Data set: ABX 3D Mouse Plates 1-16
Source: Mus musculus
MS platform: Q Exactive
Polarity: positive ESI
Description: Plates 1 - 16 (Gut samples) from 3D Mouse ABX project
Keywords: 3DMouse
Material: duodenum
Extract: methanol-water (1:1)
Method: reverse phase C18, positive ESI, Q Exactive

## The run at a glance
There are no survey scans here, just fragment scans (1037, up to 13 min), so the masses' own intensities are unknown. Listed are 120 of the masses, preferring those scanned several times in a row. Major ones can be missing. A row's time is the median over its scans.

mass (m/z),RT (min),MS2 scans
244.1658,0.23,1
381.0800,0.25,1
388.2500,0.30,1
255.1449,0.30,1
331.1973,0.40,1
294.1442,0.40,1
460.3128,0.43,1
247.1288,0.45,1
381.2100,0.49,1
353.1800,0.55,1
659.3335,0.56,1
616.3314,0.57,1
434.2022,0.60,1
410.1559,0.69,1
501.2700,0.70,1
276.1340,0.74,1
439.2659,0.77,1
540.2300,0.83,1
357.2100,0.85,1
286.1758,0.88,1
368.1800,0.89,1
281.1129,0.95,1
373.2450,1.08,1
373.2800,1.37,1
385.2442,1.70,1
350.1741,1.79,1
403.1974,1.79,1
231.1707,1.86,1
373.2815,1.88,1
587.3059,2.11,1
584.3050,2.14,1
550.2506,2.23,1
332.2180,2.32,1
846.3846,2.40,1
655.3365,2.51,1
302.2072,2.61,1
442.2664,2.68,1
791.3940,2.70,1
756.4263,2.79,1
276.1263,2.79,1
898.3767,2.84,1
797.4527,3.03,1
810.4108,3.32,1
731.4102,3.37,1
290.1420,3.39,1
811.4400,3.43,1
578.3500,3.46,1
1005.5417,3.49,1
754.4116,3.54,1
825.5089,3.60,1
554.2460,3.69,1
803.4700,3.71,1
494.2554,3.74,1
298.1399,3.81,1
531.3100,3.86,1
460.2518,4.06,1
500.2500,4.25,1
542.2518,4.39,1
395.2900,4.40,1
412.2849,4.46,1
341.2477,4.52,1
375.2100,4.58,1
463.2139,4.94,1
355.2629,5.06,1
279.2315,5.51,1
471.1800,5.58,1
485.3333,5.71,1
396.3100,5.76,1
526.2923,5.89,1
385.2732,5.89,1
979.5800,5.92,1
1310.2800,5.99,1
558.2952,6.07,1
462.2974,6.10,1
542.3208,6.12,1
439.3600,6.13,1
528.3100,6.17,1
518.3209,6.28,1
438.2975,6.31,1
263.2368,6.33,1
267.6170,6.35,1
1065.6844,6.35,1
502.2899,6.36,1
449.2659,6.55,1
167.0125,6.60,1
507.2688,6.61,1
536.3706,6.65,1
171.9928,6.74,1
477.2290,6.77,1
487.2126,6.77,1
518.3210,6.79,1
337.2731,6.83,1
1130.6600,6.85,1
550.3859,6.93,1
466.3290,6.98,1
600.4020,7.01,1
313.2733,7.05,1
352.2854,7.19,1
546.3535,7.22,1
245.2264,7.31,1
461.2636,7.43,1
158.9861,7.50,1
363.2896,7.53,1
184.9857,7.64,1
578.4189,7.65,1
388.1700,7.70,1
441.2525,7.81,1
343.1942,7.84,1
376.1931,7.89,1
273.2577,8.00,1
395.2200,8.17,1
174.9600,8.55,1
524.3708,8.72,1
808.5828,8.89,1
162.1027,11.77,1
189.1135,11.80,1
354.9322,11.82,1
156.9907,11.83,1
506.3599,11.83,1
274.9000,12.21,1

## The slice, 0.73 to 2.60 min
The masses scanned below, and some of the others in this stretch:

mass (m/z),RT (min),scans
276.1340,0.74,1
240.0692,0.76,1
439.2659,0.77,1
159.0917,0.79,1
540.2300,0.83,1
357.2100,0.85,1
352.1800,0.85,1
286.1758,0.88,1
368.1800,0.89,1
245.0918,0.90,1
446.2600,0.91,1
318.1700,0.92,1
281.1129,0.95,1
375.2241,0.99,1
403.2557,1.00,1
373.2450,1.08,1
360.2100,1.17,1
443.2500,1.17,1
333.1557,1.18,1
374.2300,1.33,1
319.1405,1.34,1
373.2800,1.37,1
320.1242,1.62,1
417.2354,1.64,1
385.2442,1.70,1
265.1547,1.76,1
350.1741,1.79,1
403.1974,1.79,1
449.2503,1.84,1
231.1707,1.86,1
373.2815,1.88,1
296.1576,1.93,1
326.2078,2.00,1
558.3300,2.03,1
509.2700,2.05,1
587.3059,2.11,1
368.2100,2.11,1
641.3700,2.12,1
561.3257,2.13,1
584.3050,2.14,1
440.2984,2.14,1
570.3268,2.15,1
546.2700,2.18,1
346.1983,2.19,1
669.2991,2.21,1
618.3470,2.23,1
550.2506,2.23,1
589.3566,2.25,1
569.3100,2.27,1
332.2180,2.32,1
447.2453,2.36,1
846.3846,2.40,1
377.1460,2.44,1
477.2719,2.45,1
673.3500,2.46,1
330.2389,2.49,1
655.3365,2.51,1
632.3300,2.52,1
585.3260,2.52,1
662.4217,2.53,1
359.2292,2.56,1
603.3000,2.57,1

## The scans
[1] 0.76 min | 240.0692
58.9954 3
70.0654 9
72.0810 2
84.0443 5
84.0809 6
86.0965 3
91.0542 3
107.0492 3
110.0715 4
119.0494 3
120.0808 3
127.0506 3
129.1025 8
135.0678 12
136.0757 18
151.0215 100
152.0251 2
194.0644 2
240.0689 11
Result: Likely formula C11H13NO3S ([M+H]+, ion C11H14NO3S+). Confidence 0.79.
Assigned peaks:
240.0689: C11H14NO3S+ precursor
151.0215: C8H7OS+
136.0757: C8H10NO+
135.0678: C8H9NO+•
84.0809: C5H10N+
84.0443: C4H6NO+
70.0654: C4H8N+
Structure candidates for C11H13NO3S [M+H]+, most likely first:
O=C(O)C1CSC(Cc2ccc(O)cc2)N1 (in silico), p=17%
none of these, p=83%

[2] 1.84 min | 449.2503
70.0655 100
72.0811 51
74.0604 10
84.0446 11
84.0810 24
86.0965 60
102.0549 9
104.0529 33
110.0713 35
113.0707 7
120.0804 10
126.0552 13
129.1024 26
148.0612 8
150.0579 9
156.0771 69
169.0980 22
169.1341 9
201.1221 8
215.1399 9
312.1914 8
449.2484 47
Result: Low-mass fragments fit 169.1341 C9H17N2O+, 156.0771 C6H10N3O2+, 129.1024 C6H13N2O+, 126.0552 C6H8NO2+, 120.0804 C8H10N+, 113.0707 C5H9N2O+, 110.0713 C5H8N3+, 102.0549 C4H8NO2+, 86.0965 C5H12N+, 84.0810 C5H10N+, 84.0446 C4H6NO+, 74.0604 C3H8NO+, 72.0811 C4H10N+, 70.0655 C4H8N+. Commonly read as 110.0713 (histidine immonium), 86.0965 (leucine or isoleucine immonium), 84.0810 (lysine or pipecolate immonium), though other structures fit. Formula candidates: C21H33N6O5+, score 0.16.

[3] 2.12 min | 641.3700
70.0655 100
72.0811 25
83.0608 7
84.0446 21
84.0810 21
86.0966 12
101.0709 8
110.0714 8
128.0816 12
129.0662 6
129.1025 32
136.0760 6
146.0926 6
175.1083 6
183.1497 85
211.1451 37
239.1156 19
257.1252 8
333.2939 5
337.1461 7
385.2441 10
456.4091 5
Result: Low-mass fragments fit 146.0926 C5H12N3O2+, 136.0760 C8H10NO+, 129.1025 C6H13N2O+, 129.0662 C5H9N2O2+, 128.0816 C5H10N3O+, 110.0714 C5H8N3+, 101.0709 C4H9N2O+, 86.0966 C5H12N+, 84.0810 C5H10N+, 84.0446 C4H6NO+, 83.0608 C4H7N2+, 72.0811 C4H10N+, 70.0655 C4H8N+. Commonly read as 84.0810 (lysine or pipecolate immonium), 84.0446 (glutamate or glutamine fragment), 70.0655 (proline immonium), though other structures fit.

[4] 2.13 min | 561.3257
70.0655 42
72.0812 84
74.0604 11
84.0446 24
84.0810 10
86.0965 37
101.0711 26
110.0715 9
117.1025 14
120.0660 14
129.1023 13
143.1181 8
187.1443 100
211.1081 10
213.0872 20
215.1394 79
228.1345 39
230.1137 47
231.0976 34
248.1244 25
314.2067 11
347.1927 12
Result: Likely formula C24H44N6O9 ([M+H]+, ion C24H45N6O9+). Confidence 0.72.
Assigned peaks:
347.1927: C14H27N4O6+
314.2067: C15H28N3O4+
248.1244: C9H18N3O5+
231.0976: C9H15N2O5+
230.1137: C9H16N3O4+
228.1345: C10H18N3O3+
215.1394: C10H19N2O3+
213.0872: C9H13N2O4+
211.1081: C10H15N2O3+
187.1443: C9H19N2O2+
143.1181: C7H15N2O+
129.1023: C6H13N2O+
120.0660: C4H10NO3+
117.1025: C5H13N2O+
110.0715: C5H8N3+
101.0711: C4H9N2O+
86.0965: C5H12N+
84.0810: C5H10N+
84.0446: C4H6NO+
74.0604: C3H8NO+
72.0812: C4H10N+
70.0655: C4H8N+

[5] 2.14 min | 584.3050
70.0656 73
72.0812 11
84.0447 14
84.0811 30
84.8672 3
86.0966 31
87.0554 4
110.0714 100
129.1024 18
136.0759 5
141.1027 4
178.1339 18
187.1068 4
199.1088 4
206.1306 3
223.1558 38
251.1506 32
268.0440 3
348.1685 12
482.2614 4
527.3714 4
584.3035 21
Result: Tentative composition C25H42N7O9+. Confidence 0.65.
Assigned peaks:
584.3035: C25H42N7O9+ precursor
251.1506: C12H19N4O2+
223.1558: C11H19N4O+
199.1088: C9H15N2O3+
178.1339: C10H16N3+
136.0759: C8H10NO+
129.1024: C6H13N2O+
110.0714: C5H8N3+
86.0966: C5H12N+
84.0811: C5H10N+
84.0447: C4H6NO+
72.0812: C4H10N+
70.0656: C4H8N+

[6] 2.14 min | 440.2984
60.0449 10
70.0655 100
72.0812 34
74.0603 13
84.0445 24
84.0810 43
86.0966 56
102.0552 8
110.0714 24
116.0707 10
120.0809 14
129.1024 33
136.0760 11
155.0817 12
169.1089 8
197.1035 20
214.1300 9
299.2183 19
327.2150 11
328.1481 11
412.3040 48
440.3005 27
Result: Tentative composition C20H38N7O4+. Another ion of the same compound would help confirm this. Confidence 0.67.
Assigned peaks:
440.3005: C20H38N7O4+ precursor
412.3040: C19H38N7O3+
327.2150: C14H27N6O3+
299.2183: C13H27N6O2+
214.1300: C8H16N5O2+
197.1035: C8H13N4O2+
169.1089: C7H13N4O+
155.0817: C7H11N2O2+
136.0760: C8H10NO+
129.1024: C6H13N2O+
120.0809: C8H10N+
116.0707: C5H10NO2+
110.0714: C5H8N3+
102.0552: C4H8NO2+
86.0966: C5H12N+
84.0810: C5H10N+
84.0445: C4H6NO+
74.0603: C3H8NO+
72.0812: C4H10N+
70.0655: C4H8N+
60.0449: C2H6NO+

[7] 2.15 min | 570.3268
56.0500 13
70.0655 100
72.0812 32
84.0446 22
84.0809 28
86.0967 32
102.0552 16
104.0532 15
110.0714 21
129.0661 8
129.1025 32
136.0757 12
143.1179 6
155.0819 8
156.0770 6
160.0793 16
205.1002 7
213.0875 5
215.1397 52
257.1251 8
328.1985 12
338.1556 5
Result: Tentative composition C25H44N7O8+. Confidence 0.66.
Assigned peaks:
338.1556: C12H24N3O8+
328.1985: C14H26N5O4+
257.1251: C10H17N4O4+
215.1397: C10H19N2O3+
156.0770: C6H10N3O2+
155.0819: C7H11N2O2+
143.1179: C7H15N2O+
136.0757: C8H10NO+
129.1025: C6H13N2O+
129.0661: C5H9N2O2+
110.0714: C5H8N3+
102.0552: C4H8NO2+
86.0967: C5H12N+
84.0809: C5H10N+
84.0446: C4H6NO+
72.0812: C4H10N+
70.0655: C4H8N+
56.0500: C3H6N+

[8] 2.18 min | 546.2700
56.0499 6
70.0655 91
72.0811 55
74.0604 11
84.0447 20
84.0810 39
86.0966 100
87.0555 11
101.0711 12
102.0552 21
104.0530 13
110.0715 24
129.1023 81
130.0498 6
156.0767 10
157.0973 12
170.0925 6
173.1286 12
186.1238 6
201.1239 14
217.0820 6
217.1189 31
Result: Low-mass fragments fit 173.1286 C8H17N2O2+, 170.0925 C7H12N3O2+, 157.0973 C7H13N2O2+, 156.0767 C6H10N3O2+, 130.0498 C5H8NO3+, 129.1023 C6H13N2O+, 110.0715 C5H8N3+, 102.0552 C4H8NO2+, 101.0711 C4H9N2O+, 87.0555 C3H7N2O+, 86.0966 C5H12N+, 84.0810 C5H10N+, 84.0447 C4H6NO+, 74.0604 C3H8NO+, 72.0811 C4H10N+, 70.0655 C4H8N+, 56.0499 C3H6N+. Commonly read as 110.0715 (histidine immonium), 86.0966 (leucine or isoleucine immonium), 84.0810 (lysine or pipecolate immonium), though other structures fit.

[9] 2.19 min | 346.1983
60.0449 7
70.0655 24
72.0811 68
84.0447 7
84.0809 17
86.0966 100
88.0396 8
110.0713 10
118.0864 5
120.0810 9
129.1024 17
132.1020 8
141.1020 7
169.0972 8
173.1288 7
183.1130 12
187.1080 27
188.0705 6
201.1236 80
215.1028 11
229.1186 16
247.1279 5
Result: Tentatively Leu-Asp-Val, CC(C)CC(N)C(=O)NC(CC(=O)O)C(=O)NC(C(=O)O)C(C)C or a related isomer (C15H27N3O6, [M+H]+). Confidence 0.51.
Assigned peaks:
229.1186: C10H17N2O4+
215.1028: C9H15N2O4+
201.1236: C9H17N2O3+
188.0705: C11H10NO2+
187.1080: C8H15N2O3+
183.1130: C9H15N2O2+
173.1288: C8H17N2O2+
169.0972: C8H13N2O2+
141.1020: C7H13N2O+
132.1020: C6H14NO2+
129.1024: C6H13N2O+
120.0810: C8H10N+
118.0864: C5H12NO2+
110.0713: C5H8N3+
88.0396: C3H6NO2+
86.0966: C5H12N+
84.0809: C5H10N+
84.0447: C4H6NO+
72.0811: C4H10N+
70.0655: C4H8N+
60.0449: C2H6NO+

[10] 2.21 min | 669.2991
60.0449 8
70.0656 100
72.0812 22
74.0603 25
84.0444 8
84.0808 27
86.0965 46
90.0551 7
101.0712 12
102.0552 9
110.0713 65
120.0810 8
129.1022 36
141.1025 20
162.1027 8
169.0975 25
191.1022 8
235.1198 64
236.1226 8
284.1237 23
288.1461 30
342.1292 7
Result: Tentative composition C31H41N8O9+. Confidence 0.64.
Assigned peaks:
288.1461: C14H18N5O2+
284.1237: C12H18N3O5+
235.1198: C11H15N4O2+
191.1022: C7H15N2O4+
169.0975: C8H13N2O2+
162.1027: C9H12N3+
141.1025: C7H13N2O+
129.1022: C6H13N2O+
120.0810: C8H10N+
110.0713: C5H8N3+
102.0552: C4H8NO2+
101.0712: C4H9N2O+
90.0551: C3H8NO2+
86.0965: C5H12N+
84.0808: C5H10N+
84.0444: C4H6NO+
74.0603: C3H8NO+
72.0812: C4H10N+
70.0656: C4H8N+
60.0449: C2H6NO+

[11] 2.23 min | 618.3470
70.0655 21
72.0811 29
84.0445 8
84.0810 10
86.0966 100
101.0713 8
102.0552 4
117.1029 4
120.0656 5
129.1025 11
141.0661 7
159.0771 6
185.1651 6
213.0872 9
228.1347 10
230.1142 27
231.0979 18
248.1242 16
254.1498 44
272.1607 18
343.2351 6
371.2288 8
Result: Tentative composition C26H48N7O10+. Confidence 0.75.
Assigned peaks:
343.2351: C16H31N4O4+
272.1607: C12H22N3O4+
254.1498: C12H20N3O3+
248.1242: C9H18N3O5+
231.0979: C9H15N2O5+
228.1347: C10H18N3O3+
213.0872: C9H13N2O4+
185.1651: C10H21N2O+
159.0771: C6H11N2O3+
141.0661: C6H9N2O2+
129.1025: C6H13N2O+
120.0656: C4H10NO3+
102.0552: C4H8NO2+
101.0713: C4H9N2O+
86.0966: C5H12N+
84.0810: C5H10N+
84.0445: C4H6NO+
72.0811: C4H10N+
70.0655: C4H8N+
Structure candidates for C26H47N7O10 [M+H]+, most likely first:
CC(C)CC(NC(=O)C(NC(=O)CN)C(C)O)C(=O)NC(C(=O)NC(CCC(N)=O)C(=O)NC(C(=O)O)C(C)O)C(C)C (in silico), p=12%
none of these, p=88%

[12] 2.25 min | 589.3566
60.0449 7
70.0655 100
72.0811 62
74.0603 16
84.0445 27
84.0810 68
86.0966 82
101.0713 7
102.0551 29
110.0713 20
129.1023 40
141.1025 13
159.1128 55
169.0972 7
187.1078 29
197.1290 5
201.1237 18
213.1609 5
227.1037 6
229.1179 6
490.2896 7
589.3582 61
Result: Low-mass fragments fit 169.0972 C8H13N2O2+, 159.1128 C7H15N2O2+, 141.1025 C7H13N2O+, 129.1023 C6H13N2O+, 110.0713 C5H8N3+, 102.0551 C4H8NO2+, 101.0713 C4H9N2O+, 86.0966 C5H12N+, 84.0810 C5H10N+, 84.0445 C4H6NO+, 74.0603 C3H8NO+, 72.0811 C4H10N+, 70.0655 C4H8N+, 60.0449 C2H6NO+. Commonly read as 110.0713 (histidine immonium), 86.0966 (leucine or isoleucine immonium), 84.0810 (lysine or pipecolate immonium), though other structures fit.

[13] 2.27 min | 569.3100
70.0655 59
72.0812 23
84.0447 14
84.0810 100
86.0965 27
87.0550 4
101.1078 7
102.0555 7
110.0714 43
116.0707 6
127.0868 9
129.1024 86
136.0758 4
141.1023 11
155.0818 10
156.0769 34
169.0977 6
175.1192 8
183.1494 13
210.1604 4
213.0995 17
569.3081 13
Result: Low-mass fragments fit 169.0977 C8H13N2O2+, 156.0769 C6H10N3O2+, 155.0818 C7H11N2O2+, 141.1023 C7H13N2O+, 129.1024 C6H13N2O+, 127.0868 C6H11N2O+, 116.0707 C5H10NO2+, 110.0714 C5H8N3+, 102.0555 C4H8NO2+, 101.1078 C5H13N2+, 86.0965 C5H12N+, 84.0810 C5H10N+, 84.0447 C4H6NO+, 72.0812 C4H10N+, 70.0655 C4H8N+. Commonly read as 110.0714 (histidine immonium), 86.0965 (leucine or isoleucine immonium), 84.0810 (lysine or pipecolate immonium), though other structures fit.

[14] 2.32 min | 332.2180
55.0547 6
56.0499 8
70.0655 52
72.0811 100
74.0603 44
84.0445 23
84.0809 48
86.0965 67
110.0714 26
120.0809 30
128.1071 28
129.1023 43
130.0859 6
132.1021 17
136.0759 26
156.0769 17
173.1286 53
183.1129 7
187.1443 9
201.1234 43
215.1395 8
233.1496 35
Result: Likely formula C15H29N3O5 ([M+H]+, ion C15H30N3O5+). Confidence 0.91.
Assigned peaks:
233.1496: C10H21N2O4+
215.1395: C10H19N2O3+
201.1234: C9H17N2O3+
187.1443: C9H19N2O2+
183.1129: C9H15N2O2+
173.1286: C8H17N2O2+
156.0769: C6H10N3O2+
136.0759: C8H10NO+
132.1021: C6H14NO2+
130.0859: C6H12NO2+
129.1023: C6H13N2O+
128.1071: C7H14NO+
120.0809: C8H10N+
110.0714: C5H8N3+
86.0965: C5H12N+
84.0809: C5H10N+
84.0445: C4H6NO+
74.0603: C3H8NO+
72.0811: C4H10N+
70.0655: C4H8N+
56.0499: C3H6N+
55.0547: C4H7+
Structure candidates for C15H29N3O5 [M+H]+, most likely first:
Thr-Val-Leu, CC(C)CC(NC(=O)C(NC(=O)C(N)C(C)O)C(C)C)C(=O)O, p=20%
Thr-Val-Ile, CCC(C)C(NC(=O)C(NC(=O)C(N)C(C)O)C(C)C)C(=O)O, p=14%
none of these, p=66%

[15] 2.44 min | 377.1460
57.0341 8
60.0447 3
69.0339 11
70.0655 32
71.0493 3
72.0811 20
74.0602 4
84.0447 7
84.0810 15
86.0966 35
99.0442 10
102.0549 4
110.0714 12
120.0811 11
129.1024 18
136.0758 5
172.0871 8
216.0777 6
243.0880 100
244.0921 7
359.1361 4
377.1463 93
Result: Likely Riboflavin, Cc1cc2nc3c(=O)[nH]c(=O)nc-3n(CC(O)C(O)C(O)CO)c2cc1C (C17H20N4O6, [M+H]+). Confidence 0.88.
Assigned peaks:
377.1463: C17H21N4O6+ precursor
359.1361: C17H19N4O5+
243.0880: C12H11N4O2+ from *n1c2nc(=O)[nH]c(=O)c-2nc2cc(C)c(C)cc21
216.0777: C11H10N3O2+
172.0871: C10H10N3+
136.0758: C8H10NO+
129.1024: C6H13N2O+
120.0811: C8H10N+
110.0714: C5H8N3+
99.0442: C5H7O2+
86.0966: C5H12N+
84.0810: C5H10N+
84.0447: C4H6NO+
72.0811: C4H10N+
70.0655: C4H8N+
69.0339: C4H5O+
57.0341: C3H5O+
Structure candidates for C17H20N4O6 [M+H]+, most likely first:
Riboflavin, Cc1cc2nc3c(=O)[nH]c(=O)nc-3n(CC(O)C(O)C(O)CO)c2cc1C, p=88%
none of these, p=12%

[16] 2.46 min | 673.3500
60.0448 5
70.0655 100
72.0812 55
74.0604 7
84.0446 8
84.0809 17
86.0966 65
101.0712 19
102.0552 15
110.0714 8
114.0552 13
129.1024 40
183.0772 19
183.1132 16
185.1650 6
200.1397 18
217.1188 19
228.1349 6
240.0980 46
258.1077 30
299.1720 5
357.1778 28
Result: Tentative composition C28H49N8O11+. Confidence 0.71.
Assigned peaks:
240.0980: C10H14N3O4+
228.1349: C10H18N3O3+
200.1397: C9H18N3O2+
185.1650: C10H21N2O+
183.1132: C9H15N2O2+
183.0772: C8H11N2O3+
129.1024: C6H13N2O+
114.0552: C5H8NO2+
110.0714: C5H8N3+
102.0552: C4H8NO2+
101.0712: C4H9N2O+
86.0966: C5H12N+
84.0809: C5H10N+
84.0446: C4H6NO+
74.0604: C3H8NO+
72.0812: C4H10N+
70.0655: C4H8N+
60.0448: C2H6NO+

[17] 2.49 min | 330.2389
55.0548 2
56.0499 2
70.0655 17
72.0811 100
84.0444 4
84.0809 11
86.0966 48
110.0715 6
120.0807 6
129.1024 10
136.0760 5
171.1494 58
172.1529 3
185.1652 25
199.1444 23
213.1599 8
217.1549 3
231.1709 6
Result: Tentatively Val-Val-Ile, CCC(C)C(NC(=O)C(NC(=O)C(N)C(C)C)C(C)C)C(=O)O or a related isomer (C16H31N3O4, [M+H]+). Confidence 0.53.
Assigned peaks:
231.1709: C11H23N2O3+
213.1599: C11H21N2O2+
199.1444: C10H19N2O2+
185.1652: C10H21N2O+
171.1494: C9H19N2O+
136.0760: C8H10NO+
129.1024: C6H13N2O+
120.0807: C8H10N+
110.0715: C5H8N3+
86.0966: C5H12N+
84.0809: C5H10N+
84.0444: C4H6NO+
72.0811: C4H10N+
70.0655: C4H8N+
Structure candidates for C16H31N3O4 [M+H]+, most likely first:
Val-Val-Ile, CCC(C)C(NC(=O)C(NC(=O)C(N)C(C)C)C(C)C)C(=O)O, p=21%
Val-Ile-Val, CCC(C)C(NC(=O)C(N)C(C)C)C(=O)NC(C(=O)O)C(C)C, p=13%
none of these, p=66%

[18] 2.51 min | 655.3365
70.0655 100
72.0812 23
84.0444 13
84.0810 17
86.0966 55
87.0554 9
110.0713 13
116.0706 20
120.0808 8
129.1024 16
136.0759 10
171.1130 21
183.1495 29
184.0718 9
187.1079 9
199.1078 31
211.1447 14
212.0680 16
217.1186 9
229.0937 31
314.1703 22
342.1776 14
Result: Likely formula C28H46N8O10 ([M+H]+, ion C28H47N8O10+). Confidence 0.73. Likely class: Polypeptides.
Assigned peaks:
314.1703: C14H24N3O5+
217.1186: C9H17N2O4+
212.0680: C9H6N7+
211.1447: C11H19N2O2+
199.1078: C9H15N2O3+
187.1079: C8H15N2O3+
184.0718: C7H10N3O3+
183.1495: C10H19N2O+
171.1130: C8H15N2O2+
136.0759: C8H10NO+
129.1024: C6H13N2O+
120.0808: C8H10N+
116.0706: C5H10NO2+
110.0713: C5H8N3+
87.0554: C3H7N2O+
86.0966: C5H12N+
84.0810: C5H10N+
84.0444: C4H6NO+
72.0812: C4H10N+
70.0655: C4H8N+

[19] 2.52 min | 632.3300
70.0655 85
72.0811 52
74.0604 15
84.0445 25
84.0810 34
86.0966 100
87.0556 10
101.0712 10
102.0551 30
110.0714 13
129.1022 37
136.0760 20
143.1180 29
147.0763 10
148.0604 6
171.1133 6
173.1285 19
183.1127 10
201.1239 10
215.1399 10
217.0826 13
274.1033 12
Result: Low-mass fragments fit 173.1285 C8H17N2O2+, 171.1133 C8H15N2O2+, 147.0763 C5H11N2O3+, 143.1180 C7H15N2O+, 136.0760 C8H10NO+, 129.1022 C6H13N2O+, 110.0714 C5H8N3+, 102.0551 C4H8NO2+, 101.0712 C4H9N2O+, 87.0556 C3H7N2O+, 86.0966 C5H12N+, 84.0810 C5H10N+, 84.0445 C4H6NO+, 74.0604 C3H8NO+, 72.0811 C4H10N+, 70.0655 C4H8N+. Commonly read as 136.0760 (tyrosine immonium), 86.0966 (leucine or isoleucine immonium), 84.0810 (lysine or pipecolate immonium), though other structures fit.

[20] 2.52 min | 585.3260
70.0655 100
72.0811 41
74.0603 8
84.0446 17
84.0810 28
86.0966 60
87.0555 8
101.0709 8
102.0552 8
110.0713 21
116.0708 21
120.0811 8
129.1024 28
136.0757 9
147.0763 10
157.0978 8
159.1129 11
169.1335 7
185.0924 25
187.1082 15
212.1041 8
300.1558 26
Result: Tentative composition C26H45N6O9+. A better scan would help confirm this. Confidence 0.84.
Assigned peaks:
300.1558: C13H22N3O5+
187.1082: C8H15N2O3+
185.0924: C8H13N2O3+
169.1335: C9H17N2O+
159.1129: C7H15N2O2+
157.0978: C7H13N2O2+
147.0763: C5H11N2O3+
136.0757: C8H10NO+
129.1024: C6H13N2O+
120.0811: C8H10N+
116.0708: C5H10NO2+
110.0713: C5H8N3+
102.0552: C4H8NO2+
101.0709: C4H9N2O+
87.0555: C3H7N2O+
86.0966: C5H12N+
84.0810: C5H10N+
84.0446: C4H6NO+
74.0603: C3H8NO+
72.0811: C4H10N+
70.0655: C4H8N+

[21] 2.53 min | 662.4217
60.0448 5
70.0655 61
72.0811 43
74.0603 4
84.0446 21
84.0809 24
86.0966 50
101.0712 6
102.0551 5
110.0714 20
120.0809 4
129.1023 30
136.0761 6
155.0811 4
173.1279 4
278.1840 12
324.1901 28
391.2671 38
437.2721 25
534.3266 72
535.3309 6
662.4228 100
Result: Tentative composition C31H57N7NaO7+. Confidence 0.68.
Assigned peaks:
662.4228: C31H57N7NaO7+ precursor
534.3266: C25H45N5NaO6+
278.1840: C13H25N3NaO2+
173.1279: C8H17N2O2+
155.0811: C7H11N2O2+
136.0761: C8H10NO+
129.1023: C6H13N2O+
120.0809: C8H10N+
110.0714: C5H8N3+
102.0551: C4H8NO2+
101.0712: C4H9N2O+
86.0966: C5H12N+
84.0809: C5H10N+
84.0446: C4H6NO+
74.0603: C3H8NO+
72.0811: C4H10N+
70.0655: C4H8N+
60.0448: C2H6NO+

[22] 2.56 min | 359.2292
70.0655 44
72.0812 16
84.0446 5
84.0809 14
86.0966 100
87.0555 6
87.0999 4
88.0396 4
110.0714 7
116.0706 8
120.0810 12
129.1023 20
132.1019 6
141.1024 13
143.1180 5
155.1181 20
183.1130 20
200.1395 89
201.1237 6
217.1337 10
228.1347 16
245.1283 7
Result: Tentatively Asn-Leu-Ile, CCC(C)C(NC(=O)C(CC(C)C)NC(=O)C(N)CC(N)=O)C(=O)O or a related isomer (C16H30N4O5, [M+H]+). Confidence 0.52.
Assigned peaks:
245.1283: C14H17N2O2+
228.1347: C10H18N3O3+
217.1337: C13H17N2O+
201.1237: C9H17N2O3+
200.1395: C9H18N3O2+
183.1130: C9H15N2O2+
155.1181: C8H15N2O+
143.1180: C7H15N2O+
141.1024: C7H13N2O+
132.1019: C6H14NO2+
129.1023: C6H13N2O+
120.0810: C8H10N+
116.0706: C5H10NO2+
110.0714: C5H8N3+
88.0396: C3H6NO2+
87.0555: C3H7N2O+
86.0966: C5H12N+
84.0809: C5H10N+
84.0446: C4H6NO+
72.0812: C4H10N+
70.0655: C4H8N+

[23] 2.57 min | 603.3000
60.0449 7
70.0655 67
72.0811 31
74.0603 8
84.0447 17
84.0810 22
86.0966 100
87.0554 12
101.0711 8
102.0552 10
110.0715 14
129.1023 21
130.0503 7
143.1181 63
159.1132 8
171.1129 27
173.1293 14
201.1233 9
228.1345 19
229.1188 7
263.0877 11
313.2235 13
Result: Tentative composition C25H43N6O11+. Confidence 0.71.
Assigned peaks:
313.2235: C15H29N4O3+
263.0877: C9H15N2O7+
228.1345: C10H18N3O3+
201.1233: C9H17N2O3+
173.1293: C8H17N2O2+
171.1129: C8H15N2O2+
159.1132: C7H15N2O2+
143.1181: C7H15N2O+
130.0503: C5H8NO3+
129.1023: C6H13N2O+
110.0715: C5H8N3+
102.0552: C4H8NO2+
101.0711: C4H9N2O+
87.0554: C3H7N2O+
86.0966: C5H12N+
84.0810: C5H10N+
84.0447: C4H6NO+
74.0603: C3H8NO+
72.0811: C4H10N+
70.0655: C4H8N+
60.0449: C2H6NO+

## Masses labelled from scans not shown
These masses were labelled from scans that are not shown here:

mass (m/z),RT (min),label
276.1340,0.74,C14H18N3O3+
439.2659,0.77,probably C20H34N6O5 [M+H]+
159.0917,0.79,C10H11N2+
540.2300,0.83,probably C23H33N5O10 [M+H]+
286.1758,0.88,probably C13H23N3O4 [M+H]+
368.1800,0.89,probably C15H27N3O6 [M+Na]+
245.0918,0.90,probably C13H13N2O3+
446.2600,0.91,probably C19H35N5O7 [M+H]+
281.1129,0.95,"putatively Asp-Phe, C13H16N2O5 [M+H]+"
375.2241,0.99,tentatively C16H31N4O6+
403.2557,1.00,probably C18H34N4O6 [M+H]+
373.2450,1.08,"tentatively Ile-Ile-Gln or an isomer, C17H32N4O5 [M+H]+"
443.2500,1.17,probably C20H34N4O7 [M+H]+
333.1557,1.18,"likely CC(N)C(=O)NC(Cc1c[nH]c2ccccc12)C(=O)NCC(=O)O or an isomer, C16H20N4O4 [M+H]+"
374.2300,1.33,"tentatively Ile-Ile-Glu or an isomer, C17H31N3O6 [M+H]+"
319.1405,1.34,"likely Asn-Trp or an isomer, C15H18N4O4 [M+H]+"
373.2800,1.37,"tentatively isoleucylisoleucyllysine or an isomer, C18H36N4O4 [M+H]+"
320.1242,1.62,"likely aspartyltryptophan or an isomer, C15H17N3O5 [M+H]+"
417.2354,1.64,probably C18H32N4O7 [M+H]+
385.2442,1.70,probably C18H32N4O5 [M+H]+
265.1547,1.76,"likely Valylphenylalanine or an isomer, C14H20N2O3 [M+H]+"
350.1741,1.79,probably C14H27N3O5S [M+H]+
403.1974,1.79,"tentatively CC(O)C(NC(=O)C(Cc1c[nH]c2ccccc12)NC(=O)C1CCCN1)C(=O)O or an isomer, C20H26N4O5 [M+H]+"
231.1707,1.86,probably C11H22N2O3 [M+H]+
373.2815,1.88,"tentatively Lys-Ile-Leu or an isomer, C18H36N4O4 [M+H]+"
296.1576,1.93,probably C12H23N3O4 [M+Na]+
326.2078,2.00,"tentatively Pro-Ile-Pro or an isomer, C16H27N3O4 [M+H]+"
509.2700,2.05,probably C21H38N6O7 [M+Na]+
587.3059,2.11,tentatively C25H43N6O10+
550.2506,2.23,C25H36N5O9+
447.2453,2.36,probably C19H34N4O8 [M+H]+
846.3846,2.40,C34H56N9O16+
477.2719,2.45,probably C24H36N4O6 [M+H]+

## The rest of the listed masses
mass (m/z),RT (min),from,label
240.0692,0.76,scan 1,probably C11H13NO3S [M+H]+
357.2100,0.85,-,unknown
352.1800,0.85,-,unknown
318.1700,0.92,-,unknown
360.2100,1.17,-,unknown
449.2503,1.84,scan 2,unknown
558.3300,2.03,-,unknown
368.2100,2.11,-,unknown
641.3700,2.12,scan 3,unknown
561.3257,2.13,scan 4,probably C24H44N6O9 [M+H]+
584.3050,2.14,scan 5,tentatively C25H42N7O9+
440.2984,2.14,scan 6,tentatively C20H38N7O4+
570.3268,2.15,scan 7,tentatively C25H44N7O8+
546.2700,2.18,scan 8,unknown
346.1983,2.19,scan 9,"tentatively Leu-Asp-Val or an isomer, C15H27N3O6 [M+H]+"
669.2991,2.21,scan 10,tentatively C31H41N8O9+
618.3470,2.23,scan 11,tentatively C26H48N7O10+
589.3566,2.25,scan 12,unknown
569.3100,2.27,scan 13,unknown
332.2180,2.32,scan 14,probably C15H29N3O5 [M+H]+
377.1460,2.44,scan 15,"likely Riboflavin, C17H20N4O6 [M+H]+"
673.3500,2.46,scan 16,tentatively C28H49N8O11+
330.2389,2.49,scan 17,"tentatively Val-Val-Ile or an isomer, C16H31N3O4 [M+H]+"
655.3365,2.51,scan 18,probably C28H46N8O10 [M+H]+
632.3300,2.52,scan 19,unknown
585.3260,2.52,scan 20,tentatively C26H45N6O9+
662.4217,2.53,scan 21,tentatively C31H57N7NaO7+
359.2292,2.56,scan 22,"tentatively Asn-Leu-Ile or an isomer, C16H30N4O5 [M+H]+"
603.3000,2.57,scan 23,tentatively C25H43N6O11+